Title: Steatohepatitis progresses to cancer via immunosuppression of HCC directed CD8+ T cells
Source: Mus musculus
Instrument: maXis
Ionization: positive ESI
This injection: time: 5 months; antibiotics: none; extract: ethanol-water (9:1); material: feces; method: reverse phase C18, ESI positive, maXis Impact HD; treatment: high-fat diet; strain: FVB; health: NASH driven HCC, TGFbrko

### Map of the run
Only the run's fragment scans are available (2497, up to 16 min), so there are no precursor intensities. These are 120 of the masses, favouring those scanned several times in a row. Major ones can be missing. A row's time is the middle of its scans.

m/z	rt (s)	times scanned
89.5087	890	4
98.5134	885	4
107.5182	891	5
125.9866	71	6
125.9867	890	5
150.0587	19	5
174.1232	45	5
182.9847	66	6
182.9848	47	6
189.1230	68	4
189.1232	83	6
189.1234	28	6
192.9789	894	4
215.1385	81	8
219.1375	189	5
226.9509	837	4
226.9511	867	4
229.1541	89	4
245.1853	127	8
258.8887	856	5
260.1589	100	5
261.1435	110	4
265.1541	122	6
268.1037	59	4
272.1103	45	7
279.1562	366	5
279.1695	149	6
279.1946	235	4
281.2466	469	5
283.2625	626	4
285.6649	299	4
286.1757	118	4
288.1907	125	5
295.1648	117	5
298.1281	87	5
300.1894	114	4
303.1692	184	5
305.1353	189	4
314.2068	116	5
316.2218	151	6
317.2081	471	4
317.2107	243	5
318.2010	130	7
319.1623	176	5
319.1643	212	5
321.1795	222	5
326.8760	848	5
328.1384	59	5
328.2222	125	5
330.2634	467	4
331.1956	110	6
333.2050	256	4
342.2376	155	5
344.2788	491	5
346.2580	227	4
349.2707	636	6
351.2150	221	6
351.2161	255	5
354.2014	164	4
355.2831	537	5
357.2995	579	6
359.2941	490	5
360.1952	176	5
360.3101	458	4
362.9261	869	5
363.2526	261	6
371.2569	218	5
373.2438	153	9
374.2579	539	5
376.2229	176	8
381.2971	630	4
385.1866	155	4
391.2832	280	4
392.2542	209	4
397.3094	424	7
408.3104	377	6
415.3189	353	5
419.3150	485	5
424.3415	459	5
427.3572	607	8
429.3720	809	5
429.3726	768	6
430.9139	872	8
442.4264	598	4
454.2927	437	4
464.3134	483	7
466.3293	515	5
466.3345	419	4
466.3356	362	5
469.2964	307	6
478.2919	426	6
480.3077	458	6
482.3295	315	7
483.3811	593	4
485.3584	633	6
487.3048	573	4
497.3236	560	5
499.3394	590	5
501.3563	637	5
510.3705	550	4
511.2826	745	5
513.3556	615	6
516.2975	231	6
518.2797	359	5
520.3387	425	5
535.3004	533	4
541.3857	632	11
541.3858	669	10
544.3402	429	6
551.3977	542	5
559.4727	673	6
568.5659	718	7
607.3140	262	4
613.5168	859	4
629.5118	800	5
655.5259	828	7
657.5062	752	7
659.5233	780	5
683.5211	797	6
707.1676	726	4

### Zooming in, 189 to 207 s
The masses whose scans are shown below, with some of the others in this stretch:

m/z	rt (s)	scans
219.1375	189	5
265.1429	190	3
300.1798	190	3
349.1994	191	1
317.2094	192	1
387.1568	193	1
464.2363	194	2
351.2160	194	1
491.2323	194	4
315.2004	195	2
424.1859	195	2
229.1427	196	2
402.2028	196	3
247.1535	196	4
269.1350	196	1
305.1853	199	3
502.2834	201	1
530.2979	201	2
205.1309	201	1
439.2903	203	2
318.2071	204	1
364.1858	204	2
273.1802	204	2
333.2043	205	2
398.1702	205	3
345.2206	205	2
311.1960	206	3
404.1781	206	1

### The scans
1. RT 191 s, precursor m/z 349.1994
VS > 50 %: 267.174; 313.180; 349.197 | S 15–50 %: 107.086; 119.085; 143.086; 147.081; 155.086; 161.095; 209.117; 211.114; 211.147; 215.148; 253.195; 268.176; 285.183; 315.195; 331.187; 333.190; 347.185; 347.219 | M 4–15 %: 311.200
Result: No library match. No formula scored well. Precursor loses 2 H2O to 313.180, CH2O2 + H2O to 285.183. Fragments with one fitting formula: 155.086 C12H11+, 143.086 C11H11+, 107.086 C8H11+.

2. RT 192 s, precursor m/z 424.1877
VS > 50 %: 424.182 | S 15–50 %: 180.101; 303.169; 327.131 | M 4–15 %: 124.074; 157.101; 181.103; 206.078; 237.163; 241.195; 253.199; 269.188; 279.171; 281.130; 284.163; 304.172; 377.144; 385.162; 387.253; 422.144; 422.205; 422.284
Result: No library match. No formula scored well. Fragments with one fitting formula: 157.101 C12H13+.

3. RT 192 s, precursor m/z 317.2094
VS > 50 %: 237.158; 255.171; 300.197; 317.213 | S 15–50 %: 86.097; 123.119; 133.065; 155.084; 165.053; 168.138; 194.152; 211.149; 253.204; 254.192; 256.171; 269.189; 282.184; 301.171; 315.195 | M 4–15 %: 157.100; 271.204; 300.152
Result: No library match. No formula scored well. Precursor loses CH2O2 to 271.204. Fragments with one fitting formula: 86.097 C5H12N+. Possible markers: 86.097 (leucine or isoleucine immonium).

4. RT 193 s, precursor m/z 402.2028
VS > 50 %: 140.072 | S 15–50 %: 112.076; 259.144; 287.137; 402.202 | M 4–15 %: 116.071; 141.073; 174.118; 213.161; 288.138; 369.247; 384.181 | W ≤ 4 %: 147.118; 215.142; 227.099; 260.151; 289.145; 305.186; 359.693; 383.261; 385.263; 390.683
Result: Ion formula probably C21H28N3O5+. A better scan would help confirm this.

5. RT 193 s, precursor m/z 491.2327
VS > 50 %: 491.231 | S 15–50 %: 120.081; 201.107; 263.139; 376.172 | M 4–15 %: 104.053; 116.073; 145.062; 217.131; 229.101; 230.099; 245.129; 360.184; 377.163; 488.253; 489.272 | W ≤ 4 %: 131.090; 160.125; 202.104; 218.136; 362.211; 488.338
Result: Ion C24H35N4O5S+, likely [M+H]+ of C24H34N4O5S; structure open. Likely class: Polypeptides.
Chance of each structure for C24H34N4O5S [M+H]+: CSCCC(N)C(=O)N1CCCC1C(=O)NC(Cc1ccccc1)C(=O)N1CCCC1C(=O)O (in silico) (0.22) | none of these (0.78)
Peak formulas, by exact mass: 104.053 C4H10NS+ | 120.081 C8H10N+ | 201.107 C9H17N2OS+ | 230.099 C14H16NS+ | 245.129 C14H17N2O2+ | 263.139 C14H19N2O3+ | 360.184 C17H30NO5S+ (C7H5N3 lost) | 491.231 precursor

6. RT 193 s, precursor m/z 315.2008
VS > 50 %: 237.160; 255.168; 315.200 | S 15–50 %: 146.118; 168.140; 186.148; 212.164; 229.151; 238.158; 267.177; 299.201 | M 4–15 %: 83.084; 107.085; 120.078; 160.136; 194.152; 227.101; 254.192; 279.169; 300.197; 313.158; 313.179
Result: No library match. No formula scored well. Fragments with one fitting formula: 146.118 C7H16NO2+, 107.085 C8H11+.

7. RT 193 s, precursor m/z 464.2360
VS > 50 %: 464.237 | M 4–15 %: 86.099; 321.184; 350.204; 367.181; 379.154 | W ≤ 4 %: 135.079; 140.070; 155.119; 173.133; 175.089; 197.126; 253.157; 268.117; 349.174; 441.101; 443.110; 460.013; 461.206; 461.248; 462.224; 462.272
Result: Ion formula probably C21H35N3NaO7+. Another ion of the same compound would help confirm this.

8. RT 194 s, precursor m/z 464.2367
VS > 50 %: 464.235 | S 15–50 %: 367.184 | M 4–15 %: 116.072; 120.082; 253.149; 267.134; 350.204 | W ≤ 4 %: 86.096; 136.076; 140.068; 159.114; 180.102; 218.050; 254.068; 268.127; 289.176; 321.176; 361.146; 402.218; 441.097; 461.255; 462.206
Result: Tentatively COC(=O)CCC(=O)NC(CC(C)C)C(=O)NC(C(=O)N1CCCC1C(=O)O)C(C)C or a related isomer (C21H35N3O7, [M+Na]+). Likely class: Carboxylic acids and derivatives. Another ion of the same compound would help confirm this.
Peak formulas, by exact mass: 86.096 C5H12N+ | 136.076 C8H10NO+ | 140.068 C5H11NNaO2+ | 180.102 C10H14NO2+ | 268.127 C10H19N3NaO4+ (C11H16O3 lost) | 350.204 C16H29N3NaO4+ (C5H6O3 lost) | 367.184 C16H28N2NaO6+ (C5H7NO lost) | 464.235 precursor

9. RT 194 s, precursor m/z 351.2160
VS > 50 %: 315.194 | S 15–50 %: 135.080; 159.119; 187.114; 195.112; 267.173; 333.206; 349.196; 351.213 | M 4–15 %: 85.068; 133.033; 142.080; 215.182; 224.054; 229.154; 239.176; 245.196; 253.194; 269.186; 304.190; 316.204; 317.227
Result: The ion is C20H31O5+.

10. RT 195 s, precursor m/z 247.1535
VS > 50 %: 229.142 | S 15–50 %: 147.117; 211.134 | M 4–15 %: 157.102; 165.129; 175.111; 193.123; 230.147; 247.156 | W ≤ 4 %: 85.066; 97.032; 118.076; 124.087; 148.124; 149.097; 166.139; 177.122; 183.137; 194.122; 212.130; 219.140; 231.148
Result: The ion is C12H23O5+. Another ion of the same compound would help confirm this.

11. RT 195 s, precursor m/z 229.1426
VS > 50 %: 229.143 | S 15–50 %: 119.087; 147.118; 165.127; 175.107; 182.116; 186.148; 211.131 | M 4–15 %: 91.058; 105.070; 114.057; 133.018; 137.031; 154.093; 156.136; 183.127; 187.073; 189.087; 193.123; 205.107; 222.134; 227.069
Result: Ion formula probably C12H21O4+.

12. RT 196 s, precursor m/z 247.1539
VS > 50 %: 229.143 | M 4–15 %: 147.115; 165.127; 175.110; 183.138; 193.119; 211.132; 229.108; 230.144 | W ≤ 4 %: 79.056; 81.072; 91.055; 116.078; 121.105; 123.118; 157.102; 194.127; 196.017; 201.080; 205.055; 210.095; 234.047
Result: The ion is C12H23O5+. Another ion of the same compound would help confirm this.
Peak formulas, by exact mass: 165.127 C11H17O+ | 183.138 C11H19O2+ (CH2O2 + H2O lost) | 229.143 C12H21O4+ (H2O lost)

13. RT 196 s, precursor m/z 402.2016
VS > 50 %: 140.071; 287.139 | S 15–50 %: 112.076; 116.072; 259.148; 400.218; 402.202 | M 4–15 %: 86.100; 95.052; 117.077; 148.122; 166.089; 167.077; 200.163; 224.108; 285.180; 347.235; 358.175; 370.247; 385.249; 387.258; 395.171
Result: Ion C21H28N3O5+, likely [M+H]+ of C21H27N3O5; structure open.
Chance of each structure for C21H27N3O5 [M+H]+: CC(=O)N1CCCC1C(=O)NC(Cc1ccccc1)C(=O)N1CCCC1C(=O)O (in silico) (0.11) | none of these (0.89)
Peak formulas, by exact mass: 112.076 C6H10NO+ | 140.071 C7H10NO2+ | 224.108 C15H14NO+ (C6H14N2O4 lost) | 259.148 C20H19+ | 287.139 C16H19N2O3+ (C5H9NO2 lost) | 358.175 C19H24N3O4+ (C2H4O lost) | 402.202 precursor

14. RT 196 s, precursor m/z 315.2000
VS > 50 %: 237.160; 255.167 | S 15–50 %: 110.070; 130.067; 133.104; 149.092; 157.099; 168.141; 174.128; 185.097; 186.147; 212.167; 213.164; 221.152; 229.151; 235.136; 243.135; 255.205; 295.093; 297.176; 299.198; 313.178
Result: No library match. No formula scored well. Fragments with one fitting formula: 149.092 C5H13N2O3+.

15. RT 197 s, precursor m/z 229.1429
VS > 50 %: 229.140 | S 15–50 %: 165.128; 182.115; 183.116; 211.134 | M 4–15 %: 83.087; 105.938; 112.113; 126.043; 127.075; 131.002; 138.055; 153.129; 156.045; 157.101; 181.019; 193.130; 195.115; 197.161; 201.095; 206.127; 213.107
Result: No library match. No formula scored well. Precursor loses CH2O2 + H2O to 165.128. Fragments with one fitting formula: 165.128 C11H17O+, 112.113 C7H14N+.

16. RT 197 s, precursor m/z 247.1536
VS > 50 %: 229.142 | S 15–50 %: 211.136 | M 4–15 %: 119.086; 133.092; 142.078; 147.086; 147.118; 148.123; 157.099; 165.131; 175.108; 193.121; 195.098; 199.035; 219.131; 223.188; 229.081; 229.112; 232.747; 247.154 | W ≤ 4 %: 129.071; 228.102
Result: The ion is C12H23O5+. Another ion of the same compound would help confirm this.

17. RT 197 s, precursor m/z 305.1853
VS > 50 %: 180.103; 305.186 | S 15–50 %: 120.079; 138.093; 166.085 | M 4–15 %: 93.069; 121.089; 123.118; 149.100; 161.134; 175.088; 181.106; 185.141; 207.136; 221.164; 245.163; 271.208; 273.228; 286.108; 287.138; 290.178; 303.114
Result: Ion formula probably C17H25N2O3+.
Peak formulas, by exact mass: 93.069 C7H9+ | 161.134 C12H17+ (C5H8N2O3 lost) | 180.103 C10H14NO2+ (C7H11NO lost) | 221.164 C13H21N2O+ (C4H4O2 lost) | 305.186 precursor

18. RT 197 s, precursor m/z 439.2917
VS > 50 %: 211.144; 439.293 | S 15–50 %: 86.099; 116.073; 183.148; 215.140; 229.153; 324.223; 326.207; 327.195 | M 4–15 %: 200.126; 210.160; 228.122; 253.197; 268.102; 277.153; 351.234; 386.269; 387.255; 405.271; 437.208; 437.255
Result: Ion C22H39N4O5+, likely [M+H]+ of C22H38N4O5; structure open. Likely class: Polypeptides.
Chance of each structure for C22H38N4O5 [M+H]+: CCC(C)C(N)C(=O)N1CCCC1C(=O)NC(CC(C)C)C(=O)N1CCCC1C(=O)O (in silico) (0.05) | CC(C)CC(N)C(=O)N1CCCC1C(=O)NC(CC(C)C)C(=O)N1CCCC1C(=O)O (in silico) (0.04) | CCC(C)C(NC(=O)C1CCCN1C(=O)C(N)CC(C)C)C(=O)N1CCCC1C(=O)O (in silico) (0.03) | none of these (0.88)
Peak formulas, by exact mass: 183.148 C10H19N2O+ | 210.160 C11H20N3O+ | 211.144 C11H19N2O2+ | 215.140 C10H19N2O3+ | 277.153 C15H21N2O3+ (C7H18N2O2 lost) | 326.207 C16H28N3O4+ (C6H11NO lost) | 439.293 precursor

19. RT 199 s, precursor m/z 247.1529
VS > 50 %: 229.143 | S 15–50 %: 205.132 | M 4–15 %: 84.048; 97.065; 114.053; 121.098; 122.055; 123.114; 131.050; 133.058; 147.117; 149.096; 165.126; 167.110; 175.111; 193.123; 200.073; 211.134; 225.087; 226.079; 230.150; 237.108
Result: Ion formula probably C12H23O5+.
Peak formulas, by exact mass: 97.065 C6H9O+ (C6H14O4 lost) | 131.050 C9H7O+ | 147.117 C11H15+ | 149.096 C10H13O+ | 175.111 C12H15O+ | 193.123 C12H17O2+ (3 H2O lost) | 211.134 C12H19O3+ (2 H2O lost) | 229.143 C12H21O4+ (H2O lost)

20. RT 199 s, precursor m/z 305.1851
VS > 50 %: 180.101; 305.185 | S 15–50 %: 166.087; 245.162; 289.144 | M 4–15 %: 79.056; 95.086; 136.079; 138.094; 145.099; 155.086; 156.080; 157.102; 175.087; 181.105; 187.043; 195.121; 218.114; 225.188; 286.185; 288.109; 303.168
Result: Ion formula probably C17H25N2O3+. A better scan would help confirm this.

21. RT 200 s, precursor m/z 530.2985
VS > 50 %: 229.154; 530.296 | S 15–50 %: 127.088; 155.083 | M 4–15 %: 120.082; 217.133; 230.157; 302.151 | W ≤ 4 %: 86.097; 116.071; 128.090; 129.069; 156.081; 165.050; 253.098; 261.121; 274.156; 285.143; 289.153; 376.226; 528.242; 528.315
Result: Ion C27H40N5O6+, likely [M+H]+ of C27H39N5O6; structure open. Likely class: Polypeptides.
Chance of each structure for C27H39N5O6 [M+H]+: CCC(C)C(NC(=O)C1CCCN1C(=O)C(Cc1ccccc1)NC(=O)C1CCCN1C(=O)CN)C(=O)O (0.49) | CC(C)CC(NC(=O)C1CCCN1C(=O)C(Cc1ccccc1)NC(=O)C1CCCN1C(=O)CN)C(=O)O (0.21) | none of these (0.30)
Peak formulas, by exact mass: 120.082 C8H10N+ | 127.088 C6H11N2O+ | 217.133 C13H17N2O+ | 229.154 C11H21N2O3+ | 274.156 C15H20N3O2+ | 302.151 C16H20N3O3+ | 530.296 precursor

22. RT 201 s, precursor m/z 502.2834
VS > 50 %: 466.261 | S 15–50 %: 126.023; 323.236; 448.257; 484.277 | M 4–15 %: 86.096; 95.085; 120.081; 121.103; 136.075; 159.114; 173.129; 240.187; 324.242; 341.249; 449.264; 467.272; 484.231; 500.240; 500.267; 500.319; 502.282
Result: The ion is C25H44NO7S+.
Chance of each structure for C25H43NO7S [M+H]+: CC12CCC(O)CC1CC(O)C1C2CC(O)C2(C)C(CCCC(=O)NCCS(=O)(=O)O)CCC12 (0.05) | CC(CC(=O)NCCS(=O)(=O)O)C1CCC2C3C(O)CC4CC(O)CCC4(C)C3CC(O)C12C (0.05) | none of these (0.90)
Peak formulas, by exact mass: 86.096 C5H12N+ | 95.085 C7H11+ | 120.081 C8H10N+ | 126.023 C2H8NO3S+ | 136.075 C8H10NO+ | 323.236 C23H31O+ | 341.249 C23H33O2+ | 466.261 C25H40NO5S+ (2 H2O lost) | 467.272 C25H41NO5S+• | 502.282 precursor

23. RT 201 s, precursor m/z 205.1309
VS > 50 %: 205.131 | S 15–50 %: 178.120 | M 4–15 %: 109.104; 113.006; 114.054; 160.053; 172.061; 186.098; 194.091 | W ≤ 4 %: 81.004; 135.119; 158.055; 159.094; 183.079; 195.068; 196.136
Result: The ion is C10H18N2NaO+. A better scan would help confirm this.

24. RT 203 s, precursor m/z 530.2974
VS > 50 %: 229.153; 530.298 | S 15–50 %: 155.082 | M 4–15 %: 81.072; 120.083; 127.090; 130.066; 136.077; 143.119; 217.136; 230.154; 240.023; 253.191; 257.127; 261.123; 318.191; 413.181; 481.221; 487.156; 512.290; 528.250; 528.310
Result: Ion C27H40N5O6+, likely [M+H]+ of C27H39N5O6; structure open. Likely class: Polypeptides. A better scan would help confirm this.
Chance of each structure for C27H39N5O6 [M+H]+: CCC(C)C(NC(=O)C1CCCN1C(=O)C(Cc1ccccc1)NC(=O)C1CCCN1C(=O)CN)C(=O)O (0.44) | CC(C)CC(NC(=O)C1CCCN1C(=O)C(Cc1ccccc1)NC(=O)C1CCCN1C(=O)CN)C(=O)O (0.19) | none of these (0.37)
Peak formulas, by exact mass: 130.066 C9H8N+ | 143.119 C7H15N2O+ | 155.082 C7H11N2O2+ | 253.191 C14H25N2O2+ | 261.123 C14H17N2O3+ | 413.181 C21H25N4O5+ (C6H15NO lost) | 512.290 C27H38N5O5+ (H2O lost) | 530.298 precursor

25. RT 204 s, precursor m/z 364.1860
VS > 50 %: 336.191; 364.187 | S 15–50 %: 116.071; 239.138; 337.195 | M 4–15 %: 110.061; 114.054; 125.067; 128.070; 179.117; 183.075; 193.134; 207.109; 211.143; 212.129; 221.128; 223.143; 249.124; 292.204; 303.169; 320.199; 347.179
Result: The ion is C18H26N3O5+.
Peak formulas, by exact mass: 110.061 C6H8NO+ | 114.054 C5H8NO2+ | 116.071 C5H10NO2+ | 128.070 C6H10NO2+ | 179.117 C10H15N2O+ (C8H11NO4 lost) | 193.134 C11H17N2O+ (C7H9NO4 lost) | 211.143 C11H19N2O2+ (C7H7NO3 lost) | 212.129 C11H18NO3+ (C7H8N2O2 lost) | 221.128 C12H17N2O2+ (C6H9NO3 lost) | 239.138 C12H19N2O3+ (C6H7NO2 lost) | 249.124 C13H17N2O3+ (C5H9NO2 lost) | 292.204 C16H26N3O2+ (C2O3 lost) | 303.169 C17H23N2O3+ (CH3NO2 lost) | 320.199 C17H26N3O3+ (CO2 lost) | 336.191 C17H26N3O4+ (CO lost) | 364.187 precursor

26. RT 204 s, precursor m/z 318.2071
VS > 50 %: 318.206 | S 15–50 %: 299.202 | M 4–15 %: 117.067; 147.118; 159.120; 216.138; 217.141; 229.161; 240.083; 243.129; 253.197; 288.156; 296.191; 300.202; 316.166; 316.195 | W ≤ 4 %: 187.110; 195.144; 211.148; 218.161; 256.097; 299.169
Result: The ion is C19H28NO3+. A better scan would help confirm this.

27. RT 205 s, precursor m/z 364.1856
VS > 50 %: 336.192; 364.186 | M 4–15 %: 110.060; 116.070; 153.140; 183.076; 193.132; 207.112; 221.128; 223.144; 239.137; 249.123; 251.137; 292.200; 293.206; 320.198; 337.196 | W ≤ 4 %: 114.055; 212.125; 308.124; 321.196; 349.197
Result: The ion is C18H26N3O5+.
Peak formulas, by exact mass: 110.060 C6H8NO+ | 114.055 C5H8NO2+ | 116.070 C5H10NO2+ | 153.140 C9H17N2+ | 183.076 C8H11N2O3+ (C10H15NO2 lost) | 212.125 C6H18N3O5+ (C12H8 lost) | 221.128 C12H17N2O2+ (C6H9NO3 lost) | 223.144 C12H19N2O2+ (C6H7NO3 lost) | 249.123 C13H17N2O3+ (C5H9NO2 lost) | 308.124 C14H18N3O5+ (C4H8 lost) | 320.198 C17H26N3O3+ (CO2 lost) | 336.192 C17H26N3O4+ (CO lost) | 364.186 precursor

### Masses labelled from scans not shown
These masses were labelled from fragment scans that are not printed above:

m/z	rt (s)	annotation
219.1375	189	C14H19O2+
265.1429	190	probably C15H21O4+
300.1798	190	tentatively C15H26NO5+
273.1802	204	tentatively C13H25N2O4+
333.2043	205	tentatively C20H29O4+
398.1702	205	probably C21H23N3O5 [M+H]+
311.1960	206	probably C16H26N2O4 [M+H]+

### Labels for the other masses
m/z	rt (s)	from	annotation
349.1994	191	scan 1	unknown
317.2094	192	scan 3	unknown
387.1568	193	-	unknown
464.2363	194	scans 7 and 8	tentatively COC(=O)CCC(=O)NC(CC(C)C)C(=O)NC(C(=O)N1CCCC1C(=O)O)C(C)C or an isomer, C21H35N3O7 [M+Na]+
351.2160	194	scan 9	probably C20H31O5+
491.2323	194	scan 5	probably C24H34N4O5S [M+H]+
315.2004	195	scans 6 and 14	unknown
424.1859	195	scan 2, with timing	probably [M+Na]+ of the molecule that gives 402.2028 (C21H27N3O5)
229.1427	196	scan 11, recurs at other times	tentatively C12H21O4+ (perhaps background, or a peak's tail)
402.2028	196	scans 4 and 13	probably C21H27N3O5 [M+H]+
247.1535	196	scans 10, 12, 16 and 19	probably C12H23O5+
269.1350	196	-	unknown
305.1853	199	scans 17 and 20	tentatively C17H25N2O3+
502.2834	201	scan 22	C25H44NO7S+
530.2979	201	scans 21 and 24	probably C27H39N5O6 [M+H]+
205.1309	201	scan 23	probably C10H18N2NaO+
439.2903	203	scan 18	probably C22H38N4O5 [M+H]+
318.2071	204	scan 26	probably C19H28NO3+
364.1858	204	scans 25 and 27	C18H26N3O5+
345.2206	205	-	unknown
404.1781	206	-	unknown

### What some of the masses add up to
- At 196 s, 2 masses probably come from one molecule, C21H27N3O5: 402.2028 [M+H]+ and 424.1859 [M+Na]+.